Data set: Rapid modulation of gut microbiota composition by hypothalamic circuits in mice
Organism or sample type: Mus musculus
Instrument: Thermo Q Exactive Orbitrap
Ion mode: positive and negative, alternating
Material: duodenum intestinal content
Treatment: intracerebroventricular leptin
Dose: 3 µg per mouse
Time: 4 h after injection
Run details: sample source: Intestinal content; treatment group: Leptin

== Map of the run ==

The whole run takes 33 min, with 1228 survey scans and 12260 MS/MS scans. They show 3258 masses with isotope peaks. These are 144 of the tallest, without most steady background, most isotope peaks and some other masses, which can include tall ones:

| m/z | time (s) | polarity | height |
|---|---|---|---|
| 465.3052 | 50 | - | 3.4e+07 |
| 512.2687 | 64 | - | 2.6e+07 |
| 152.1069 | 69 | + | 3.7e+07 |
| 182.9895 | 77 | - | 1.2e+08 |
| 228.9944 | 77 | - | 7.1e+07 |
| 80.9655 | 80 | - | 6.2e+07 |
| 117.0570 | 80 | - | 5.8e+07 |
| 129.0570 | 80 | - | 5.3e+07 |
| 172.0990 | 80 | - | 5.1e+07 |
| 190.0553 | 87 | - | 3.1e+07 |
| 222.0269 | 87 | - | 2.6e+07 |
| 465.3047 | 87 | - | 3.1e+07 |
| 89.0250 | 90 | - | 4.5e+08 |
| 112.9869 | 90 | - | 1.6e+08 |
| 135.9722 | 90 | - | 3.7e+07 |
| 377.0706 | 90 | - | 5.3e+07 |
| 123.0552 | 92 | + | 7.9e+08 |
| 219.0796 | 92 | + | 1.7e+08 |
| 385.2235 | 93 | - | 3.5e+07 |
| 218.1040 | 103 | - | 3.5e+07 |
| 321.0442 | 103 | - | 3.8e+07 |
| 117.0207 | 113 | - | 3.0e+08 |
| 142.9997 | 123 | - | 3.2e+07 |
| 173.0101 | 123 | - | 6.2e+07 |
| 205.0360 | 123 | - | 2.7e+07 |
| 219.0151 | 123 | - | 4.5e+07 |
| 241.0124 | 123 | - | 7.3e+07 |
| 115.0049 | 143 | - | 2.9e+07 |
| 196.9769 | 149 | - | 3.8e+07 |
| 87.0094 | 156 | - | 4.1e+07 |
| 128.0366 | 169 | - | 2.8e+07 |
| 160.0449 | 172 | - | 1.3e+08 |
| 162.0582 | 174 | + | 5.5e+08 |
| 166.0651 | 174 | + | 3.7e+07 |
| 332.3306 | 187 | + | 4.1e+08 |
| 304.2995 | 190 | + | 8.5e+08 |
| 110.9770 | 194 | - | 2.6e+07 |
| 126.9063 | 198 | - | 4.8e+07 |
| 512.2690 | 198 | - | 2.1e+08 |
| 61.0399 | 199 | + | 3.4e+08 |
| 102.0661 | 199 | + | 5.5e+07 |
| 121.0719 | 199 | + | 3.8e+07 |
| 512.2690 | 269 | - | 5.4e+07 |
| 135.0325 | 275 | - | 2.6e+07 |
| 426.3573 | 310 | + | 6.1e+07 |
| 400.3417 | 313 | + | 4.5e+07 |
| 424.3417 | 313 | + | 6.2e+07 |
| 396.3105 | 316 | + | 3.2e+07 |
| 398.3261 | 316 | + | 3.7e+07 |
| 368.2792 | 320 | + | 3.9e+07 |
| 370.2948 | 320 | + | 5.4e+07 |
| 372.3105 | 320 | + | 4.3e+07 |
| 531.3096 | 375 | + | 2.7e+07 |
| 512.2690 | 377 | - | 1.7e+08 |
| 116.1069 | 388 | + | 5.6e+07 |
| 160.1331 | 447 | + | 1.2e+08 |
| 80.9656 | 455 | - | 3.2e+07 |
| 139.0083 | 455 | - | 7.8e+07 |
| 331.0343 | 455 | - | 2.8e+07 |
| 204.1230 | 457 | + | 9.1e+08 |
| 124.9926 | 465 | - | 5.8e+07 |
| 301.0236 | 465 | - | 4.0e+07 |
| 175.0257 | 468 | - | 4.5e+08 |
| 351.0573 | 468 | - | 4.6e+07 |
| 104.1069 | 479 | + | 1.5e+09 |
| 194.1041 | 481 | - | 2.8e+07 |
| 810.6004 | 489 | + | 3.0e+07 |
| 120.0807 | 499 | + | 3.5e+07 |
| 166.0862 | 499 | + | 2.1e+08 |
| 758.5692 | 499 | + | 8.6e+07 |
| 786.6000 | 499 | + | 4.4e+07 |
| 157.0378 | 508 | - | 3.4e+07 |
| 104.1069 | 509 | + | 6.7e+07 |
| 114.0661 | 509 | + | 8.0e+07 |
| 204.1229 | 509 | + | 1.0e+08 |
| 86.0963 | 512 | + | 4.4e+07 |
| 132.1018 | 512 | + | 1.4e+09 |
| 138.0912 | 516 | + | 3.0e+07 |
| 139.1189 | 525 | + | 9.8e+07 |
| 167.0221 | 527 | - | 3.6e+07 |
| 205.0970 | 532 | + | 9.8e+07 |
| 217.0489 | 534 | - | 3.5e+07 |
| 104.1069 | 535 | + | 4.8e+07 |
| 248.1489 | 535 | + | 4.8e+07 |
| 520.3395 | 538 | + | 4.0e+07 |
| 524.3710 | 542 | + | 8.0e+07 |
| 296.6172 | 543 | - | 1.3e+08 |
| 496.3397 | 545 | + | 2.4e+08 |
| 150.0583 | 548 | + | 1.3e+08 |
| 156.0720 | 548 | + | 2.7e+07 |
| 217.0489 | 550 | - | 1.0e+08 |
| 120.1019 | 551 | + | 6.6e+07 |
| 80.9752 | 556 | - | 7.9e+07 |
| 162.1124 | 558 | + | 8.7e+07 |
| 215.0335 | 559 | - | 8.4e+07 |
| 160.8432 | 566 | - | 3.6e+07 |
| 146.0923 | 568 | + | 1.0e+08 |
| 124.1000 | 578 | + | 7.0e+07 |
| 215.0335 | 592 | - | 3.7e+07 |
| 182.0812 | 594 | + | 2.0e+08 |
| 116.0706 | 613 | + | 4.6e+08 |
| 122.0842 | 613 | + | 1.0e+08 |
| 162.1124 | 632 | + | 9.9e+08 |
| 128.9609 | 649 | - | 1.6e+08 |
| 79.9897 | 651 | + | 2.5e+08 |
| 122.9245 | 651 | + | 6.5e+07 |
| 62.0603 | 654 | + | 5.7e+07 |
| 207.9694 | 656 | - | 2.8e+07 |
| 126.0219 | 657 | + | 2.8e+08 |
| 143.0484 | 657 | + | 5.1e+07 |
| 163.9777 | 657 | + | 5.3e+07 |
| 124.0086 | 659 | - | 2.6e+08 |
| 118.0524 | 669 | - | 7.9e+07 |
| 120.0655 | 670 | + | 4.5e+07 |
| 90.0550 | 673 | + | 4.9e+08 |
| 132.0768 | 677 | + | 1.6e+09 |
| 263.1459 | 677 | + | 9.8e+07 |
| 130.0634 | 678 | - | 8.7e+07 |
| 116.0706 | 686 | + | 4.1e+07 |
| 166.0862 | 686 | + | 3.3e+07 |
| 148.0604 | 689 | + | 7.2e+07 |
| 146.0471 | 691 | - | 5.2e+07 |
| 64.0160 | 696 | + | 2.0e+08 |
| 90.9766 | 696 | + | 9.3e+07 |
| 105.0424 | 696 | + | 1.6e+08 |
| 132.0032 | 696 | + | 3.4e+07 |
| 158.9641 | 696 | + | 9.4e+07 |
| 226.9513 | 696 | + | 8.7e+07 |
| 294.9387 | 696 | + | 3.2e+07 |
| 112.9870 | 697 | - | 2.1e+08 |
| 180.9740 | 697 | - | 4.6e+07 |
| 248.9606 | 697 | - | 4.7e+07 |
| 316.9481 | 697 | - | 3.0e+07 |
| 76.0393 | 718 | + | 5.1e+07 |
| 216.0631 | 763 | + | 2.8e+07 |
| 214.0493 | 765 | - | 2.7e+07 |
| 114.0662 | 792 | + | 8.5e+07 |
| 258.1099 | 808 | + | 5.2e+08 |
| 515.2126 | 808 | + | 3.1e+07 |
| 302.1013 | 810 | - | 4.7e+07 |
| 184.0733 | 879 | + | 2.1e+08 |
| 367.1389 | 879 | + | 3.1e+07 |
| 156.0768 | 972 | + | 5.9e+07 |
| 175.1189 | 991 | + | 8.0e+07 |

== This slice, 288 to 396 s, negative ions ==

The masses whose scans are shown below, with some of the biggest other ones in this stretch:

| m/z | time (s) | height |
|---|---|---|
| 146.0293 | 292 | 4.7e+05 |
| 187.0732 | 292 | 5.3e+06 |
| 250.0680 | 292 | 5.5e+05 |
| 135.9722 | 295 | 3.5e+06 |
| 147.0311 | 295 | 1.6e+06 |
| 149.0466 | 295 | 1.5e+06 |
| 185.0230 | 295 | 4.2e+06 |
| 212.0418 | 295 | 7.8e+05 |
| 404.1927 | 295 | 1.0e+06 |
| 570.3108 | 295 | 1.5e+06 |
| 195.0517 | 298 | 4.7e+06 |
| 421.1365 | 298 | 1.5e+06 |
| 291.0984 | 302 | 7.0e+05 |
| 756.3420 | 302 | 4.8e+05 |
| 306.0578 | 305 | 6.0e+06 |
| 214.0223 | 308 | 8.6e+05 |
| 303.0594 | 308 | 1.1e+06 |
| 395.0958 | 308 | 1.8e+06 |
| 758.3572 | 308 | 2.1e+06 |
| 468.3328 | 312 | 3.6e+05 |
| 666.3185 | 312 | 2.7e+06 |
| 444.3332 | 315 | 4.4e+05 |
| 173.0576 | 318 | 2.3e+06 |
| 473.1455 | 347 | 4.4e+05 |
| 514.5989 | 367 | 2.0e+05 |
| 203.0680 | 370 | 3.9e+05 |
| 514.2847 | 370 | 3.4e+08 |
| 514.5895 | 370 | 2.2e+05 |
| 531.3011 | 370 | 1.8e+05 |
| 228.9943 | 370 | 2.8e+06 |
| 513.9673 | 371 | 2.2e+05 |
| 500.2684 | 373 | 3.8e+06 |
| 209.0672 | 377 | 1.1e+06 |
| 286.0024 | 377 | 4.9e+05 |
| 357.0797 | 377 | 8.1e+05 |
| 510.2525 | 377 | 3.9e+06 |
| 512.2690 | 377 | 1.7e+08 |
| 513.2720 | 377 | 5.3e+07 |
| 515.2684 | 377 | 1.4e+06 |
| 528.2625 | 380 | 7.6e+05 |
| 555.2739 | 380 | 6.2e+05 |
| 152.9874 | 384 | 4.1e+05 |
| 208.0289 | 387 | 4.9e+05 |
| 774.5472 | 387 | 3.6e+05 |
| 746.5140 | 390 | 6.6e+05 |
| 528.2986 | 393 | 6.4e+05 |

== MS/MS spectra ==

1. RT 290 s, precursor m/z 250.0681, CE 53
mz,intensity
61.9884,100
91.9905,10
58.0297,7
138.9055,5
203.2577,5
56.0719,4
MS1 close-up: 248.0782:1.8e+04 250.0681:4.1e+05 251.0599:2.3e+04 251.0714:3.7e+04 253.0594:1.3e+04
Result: Level 4: C7H12N3O7-.
Peak formulas, by exact mass:
m/z 58.0297 C2H4NO-

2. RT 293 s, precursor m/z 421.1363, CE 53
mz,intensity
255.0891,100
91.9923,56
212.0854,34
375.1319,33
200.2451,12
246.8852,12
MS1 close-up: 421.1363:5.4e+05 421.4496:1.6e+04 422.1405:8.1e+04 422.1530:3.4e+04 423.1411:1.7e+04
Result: Composition C18H21N4O8-; not identified further. Estimated probability 0.99. Likely class: Pteridines and derivatives.
Peak formulas, by exact mass:
m/z 375.1319 C17H19N4O6- (CH2O2 lost)
m/z 255.0891 C13H11N4O2-
m/z 212.0854 C14H12O2-•

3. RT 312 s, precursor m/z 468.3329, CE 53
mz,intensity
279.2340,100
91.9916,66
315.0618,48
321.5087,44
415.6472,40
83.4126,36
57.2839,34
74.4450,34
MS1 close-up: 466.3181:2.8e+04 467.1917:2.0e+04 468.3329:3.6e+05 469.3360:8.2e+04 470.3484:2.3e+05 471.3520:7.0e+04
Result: A weak lead: CAR 18:2, C25H45NO4, [M+HCOO]-. Much of the strong signal is not assigned to this ion.

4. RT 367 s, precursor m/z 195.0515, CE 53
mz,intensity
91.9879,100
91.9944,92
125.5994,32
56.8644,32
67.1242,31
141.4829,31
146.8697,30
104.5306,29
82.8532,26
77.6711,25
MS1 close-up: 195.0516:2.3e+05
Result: Ion formula probably C6H11O7-. This scan alone may not settle the call. Much of the strong signal is not assigned to this ion.

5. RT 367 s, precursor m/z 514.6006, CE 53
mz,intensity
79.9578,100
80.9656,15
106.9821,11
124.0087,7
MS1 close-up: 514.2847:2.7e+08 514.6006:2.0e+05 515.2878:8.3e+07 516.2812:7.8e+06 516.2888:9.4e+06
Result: Reads as inorganic or metal-containing ion. Estimated probability 0.80. The spectrum may be mixed.

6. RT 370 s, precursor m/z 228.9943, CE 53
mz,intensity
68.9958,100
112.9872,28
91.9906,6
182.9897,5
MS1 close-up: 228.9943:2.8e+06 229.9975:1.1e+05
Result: Composition C4H3F6O4-; not identified further. Estimated probability 0.97. Likely class: Organooxygen compounds. This scan alone may not settle the call.
Peak formulas, by exact mass:
m/z 182.9897 C3HF6O2- (CH2O2 lost)
m/z 68.9958 CF3-

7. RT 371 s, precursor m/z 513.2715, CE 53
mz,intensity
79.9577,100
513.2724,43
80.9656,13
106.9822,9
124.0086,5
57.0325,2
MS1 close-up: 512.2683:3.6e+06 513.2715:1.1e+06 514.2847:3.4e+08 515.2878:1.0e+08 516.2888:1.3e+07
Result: Likely formula C26H43NO7S ([M-H]-, ion C26H42NO7S-). Estimated probability 0.85. Likely class: Steroids and steroid derivatives. The selected precursor is its M+1 isotope peak.

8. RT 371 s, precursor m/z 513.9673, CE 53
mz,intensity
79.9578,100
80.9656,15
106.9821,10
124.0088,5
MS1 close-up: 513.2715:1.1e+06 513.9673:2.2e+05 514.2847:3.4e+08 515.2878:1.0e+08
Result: Reads as inorganic or metal-containing ion. Estimated probability 0.80. The spectrum may be mixed.

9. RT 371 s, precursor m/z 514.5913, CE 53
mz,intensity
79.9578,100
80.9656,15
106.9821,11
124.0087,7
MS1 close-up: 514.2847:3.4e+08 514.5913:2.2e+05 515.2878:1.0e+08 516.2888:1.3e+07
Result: Reads as inorganic or metal-containing ion. Estimated probability 0.80. The spectrum may be mixed.

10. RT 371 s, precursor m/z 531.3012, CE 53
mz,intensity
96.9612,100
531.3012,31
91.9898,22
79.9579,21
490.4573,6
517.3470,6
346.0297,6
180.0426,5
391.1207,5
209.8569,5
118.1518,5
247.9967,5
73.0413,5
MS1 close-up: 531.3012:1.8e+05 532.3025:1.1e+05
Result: Likely formula C27H48O8S ([M-H]-, ion C27H47O8S-). Estimated probability 0.79. Likely class: Steroids and steroid derivatives.
Peak formulas, by exact mass:
m/z 531.3012 precursor
m/z 96.9612 HO4S-
Structure candidates for C27H48O8S [M-H]-, most likely first:
CC(C)C(O)CCC(C)C1CC(OS(=O)(=O)O)C2C3CC(O)C4(O)CC(O)CCC4(C)C3CCC12C (0.12)
5b-Cyprinol sulfate, CC(CCCC(CO)COS(=O)(=O)O)C1CCC2C3C(O)CC4CC(O)CCC4(C)C3CC(O)C12C (0.08)
CC(C)CCCC(C)C1C(OS(=O)(=O)O)C(O)C2C3CC(O)C4(O)CC(O)CCC4(C)C3CCC21C (0.05)
CC(CCCC(CO)COS(=O)(=O)O)C1CCC2C3C(O)CC4CC(O)CCC4(C)C3C(O)CC12C (0.04)
CC(C)C(CCC(C)C1CC(O)C2C3CC(O)C4(O)CC(O)CCC4(C)C3CCC12C)OS(=O)(=O)O (0.03)
something else (0.68)

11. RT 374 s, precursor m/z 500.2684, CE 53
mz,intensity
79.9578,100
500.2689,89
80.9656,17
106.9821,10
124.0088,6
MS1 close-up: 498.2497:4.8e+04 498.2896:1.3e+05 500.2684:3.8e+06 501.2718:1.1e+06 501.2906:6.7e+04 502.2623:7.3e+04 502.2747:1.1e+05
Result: Likely CC(CC(=O)NCCS(=O)(=O)O)C1CCC2C3C(O)CC4CC(O)CCC4(C)C3CC(O)C12C or a close isomer (C25H43NO7S, [M-H]-). Estimated probability 0.84. Likely class: Steroids and steroid derivatives.
Peak formulas, by exact mass:
m/z 500.2689 precursor
m/z 80.9656 HO3S-
Structure candidates for C25H43NO7S [M-H]-, most likely first:
CC(CC(=O)NCCS(=O)(=O)O)C1CCC2C3C(O)CC4CC(O)CCC4(C)C3CC(O)C12C (0.16)
CC(CC(=O)NCCS(=O)(=O)O)C1CCC2C3C(O)C(O)C4CC(O)CCC4(C)C3CCC12C (in silico) (0.04)
CC12CCC(O)CC1CC(O)C1C2CC(O)C2(C)C(CCCC(=O)NCCS(=O)(=O)O)CCC12 (0.03)
something else (0.77)

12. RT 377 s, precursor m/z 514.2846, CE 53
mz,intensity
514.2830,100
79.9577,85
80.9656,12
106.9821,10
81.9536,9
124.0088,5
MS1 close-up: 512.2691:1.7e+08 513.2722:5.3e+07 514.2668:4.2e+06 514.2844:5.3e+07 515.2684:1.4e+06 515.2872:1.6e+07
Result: Likely formula C26H45NO7S ([M-H]-, ion C26H44NO7S-). Estimated probability 0.83. Likely class: Steroids and steroid derivatives.
Peak formulas, by exact mass:
m/z 514.2830 precursor
m/z 80.9656 HO3S-
Structure candidates for C26H45NO7S [M-H]-, most likely first:
taurohyocholic acid, CC(CCC(=O)NCCS(=O)(=O)O)C1CCC2C3C(O)C(O)C4CC(O)CCC4(C)C3CCC12C (0.07)
Taurocholic acid, CC(CCC(=O)NCCS(=O)(=O)O)C1CCC2C3C(O)CC4CC(O)CCC4(C)C3CC(O)C12C (0.06)
CC(CCC(=O)NCCS(=O)(=O)O)C1CCC2C3(O)CCC4CC(O)CCC4(C)C3CC(O)C12C (0.04)
something else (0.83)

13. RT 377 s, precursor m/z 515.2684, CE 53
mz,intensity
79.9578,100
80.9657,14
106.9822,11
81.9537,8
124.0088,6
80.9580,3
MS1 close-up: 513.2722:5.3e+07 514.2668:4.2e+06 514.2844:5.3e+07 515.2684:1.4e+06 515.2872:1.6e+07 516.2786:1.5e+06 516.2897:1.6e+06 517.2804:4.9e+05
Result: Ion formula probably C26H43O8S-. Estimated probability 0.79. Likely class: Steroids and steroid derivatives. The spectrum may be mixed.
Peak formulas, by exact mass:
m/z 80.9657 HO3S-
Structure candidates for C26H44O8S [M-H]-, most likely first:
CC(CCC(=O)OCCS(=O)(=O)O)C1CCC2C3C(O)CC4CC(O)CCC4(C)C3CC(O)C12C (0.22)
CC(CCC(=O)OCCS(=O)(=O)O)C1CCC2C3C(O)C(O)C4CC(O)CCC4(C)C3CCC12C (in silico) (0.03)
something else (0.75)

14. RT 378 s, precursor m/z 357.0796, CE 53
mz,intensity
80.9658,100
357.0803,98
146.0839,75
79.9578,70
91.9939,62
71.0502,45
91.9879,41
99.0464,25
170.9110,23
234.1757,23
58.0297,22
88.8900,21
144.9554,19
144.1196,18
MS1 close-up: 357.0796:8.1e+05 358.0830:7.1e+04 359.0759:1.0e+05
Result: Low-mass fragments fit 71.0502 C4H7O-, 58.0297 C2H4NO-.

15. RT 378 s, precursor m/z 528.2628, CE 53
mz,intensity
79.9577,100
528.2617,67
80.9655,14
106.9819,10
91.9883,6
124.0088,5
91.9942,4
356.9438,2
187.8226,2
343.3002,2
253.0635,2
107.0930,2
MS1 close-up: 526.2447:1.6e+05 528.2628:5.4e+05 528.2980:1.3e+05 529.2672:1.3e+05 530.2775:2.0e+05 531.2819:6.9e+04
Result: Candidate ion formulas, none certain: C26H42NO8S- 0.08.

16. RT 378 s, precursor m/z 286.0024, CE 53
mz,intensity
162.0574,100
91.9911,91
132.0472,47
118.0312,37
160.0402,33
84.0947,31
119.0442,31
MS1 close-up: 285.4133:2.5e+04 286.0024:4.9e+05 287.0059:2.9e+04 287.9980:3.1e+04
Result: Ion formula probably C10H8NO7S-. This scan alone may not settle the call.

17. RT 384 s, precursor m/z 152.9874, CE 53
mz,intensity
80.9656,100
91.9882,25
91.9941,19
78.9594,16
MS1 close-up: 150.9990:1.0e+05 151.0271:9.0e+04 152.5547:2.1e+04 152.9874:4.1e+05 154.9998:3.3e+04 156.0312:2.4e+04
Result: Reads as inorganic or metal-containing ion. Estimated probability 0.80.

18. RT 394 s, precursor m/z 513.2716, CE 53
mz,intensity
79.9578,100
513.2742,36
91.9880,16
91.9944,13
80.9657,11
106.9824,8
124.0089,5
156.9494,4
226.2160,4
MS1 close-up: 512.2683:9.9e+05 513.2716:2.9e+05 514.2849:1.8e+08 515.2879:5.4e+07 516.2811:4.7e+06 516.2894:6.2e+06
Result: Likely formula C26H43NO7S ([M-H]-, ion C26H42NO7S-). Estimated probability 0.84. Likely class: Steroids and steroid derivatives. The selected precursor is its M+1 isotope peak.

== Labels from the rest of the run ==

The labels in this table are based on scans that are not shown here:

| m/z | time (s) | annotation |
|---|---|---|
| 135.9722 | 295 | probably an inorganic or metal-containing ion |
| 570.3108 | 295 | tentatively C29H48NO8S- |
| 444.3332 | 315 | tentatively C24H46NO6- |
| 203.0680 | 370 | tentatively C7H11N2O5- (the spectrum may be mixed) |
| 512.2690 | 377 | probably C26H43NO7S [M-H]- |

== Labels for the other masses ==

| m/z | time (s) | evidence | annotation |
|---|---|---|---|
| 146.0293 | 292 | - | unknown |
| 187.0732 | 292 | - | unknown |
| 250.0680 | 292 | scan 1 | C7H12N3O7- |
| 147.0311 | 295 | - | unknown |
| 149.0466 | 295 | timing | probably [M-H]- of the molecule that gives 195.0517 (tentatively C5H10O5) |
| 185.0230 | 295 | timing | probably [M+Cl]- of the molecule that gives 195.0517 (tentatively C5H10O5) |
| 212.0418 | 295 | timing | probably [M+NO3]- of the molecule that gives 195.0517 (tentatively C5H10O5) |
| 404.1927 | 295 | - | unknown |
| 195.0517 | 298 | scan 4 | tentatively C6H11O7- (the spectrum may be mixed), which with 149.0466, 185.0230 and 212.0418 fits [M+HCOO]- of C5H10O5 |
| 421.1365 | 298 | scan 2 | C18H21N4O8- |
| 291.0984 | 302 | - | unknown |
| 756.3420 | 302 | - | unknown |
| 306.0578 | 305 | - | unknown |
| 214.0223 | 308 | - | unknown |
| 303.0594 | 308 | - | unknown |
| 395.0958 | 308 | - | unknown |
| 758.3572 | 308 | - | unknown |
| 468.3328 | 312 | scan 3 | tentatively CAR 18:2, C25H45NO4 [M+HCOO]- (the spectrum may be mixed) |
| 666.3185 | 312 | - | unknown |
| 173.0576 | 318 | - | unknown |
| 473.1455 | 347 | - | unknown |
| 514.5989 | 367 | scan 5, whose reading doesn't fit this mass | unknown |
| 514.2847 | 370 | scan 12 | probably C26H45NO7S [M-H]- |
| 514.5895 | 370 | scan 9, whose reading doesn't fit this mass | unknown |
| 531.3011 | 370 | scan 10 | probably C27H48O8S [M-H]- |
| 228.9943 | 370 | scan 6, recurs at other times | probably C4H3F6O4- (perhaps background, or a peak's tail) |
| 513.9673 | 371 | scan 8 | probably an inorganic or metal-containing ion |
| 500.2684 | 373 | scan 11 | likely CC(CC(=O)NCCS(=O)(=O)O)C1CCC2C3C(O)CC4CC(O)CCC4(C)C3CC(O)C12C or an isomer, C25H43NO7S [M-H]- |
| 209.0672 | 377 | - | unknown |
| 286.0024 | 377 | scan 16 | tentatively C10H8NO7S- |
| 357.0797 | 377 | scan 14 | unknown |
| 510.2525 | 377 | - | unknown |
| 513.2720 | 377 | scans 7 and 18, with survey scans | probably an isotope peak of 512.2690 |
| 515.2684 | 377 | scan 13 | tentatively C26H43O8S- (the spectrum may be mixed) |
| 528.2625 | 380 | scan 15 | unknown |
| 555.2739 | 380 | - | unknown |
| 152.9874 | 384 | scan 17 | probably an inorganic or metal-containing ion |
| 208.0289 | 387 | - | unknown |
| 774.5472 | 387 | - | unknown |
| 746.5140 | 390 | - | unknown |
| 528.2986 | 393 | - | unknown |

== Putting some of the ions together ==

- At 298 s, 4 masses probably come from one molecule, C5H10O5: 195.0517 [M+HCOO]-, 149.0466 [M-H]-, 185.0230 [M+Cl]- and 212.0418 [M+NO3]-.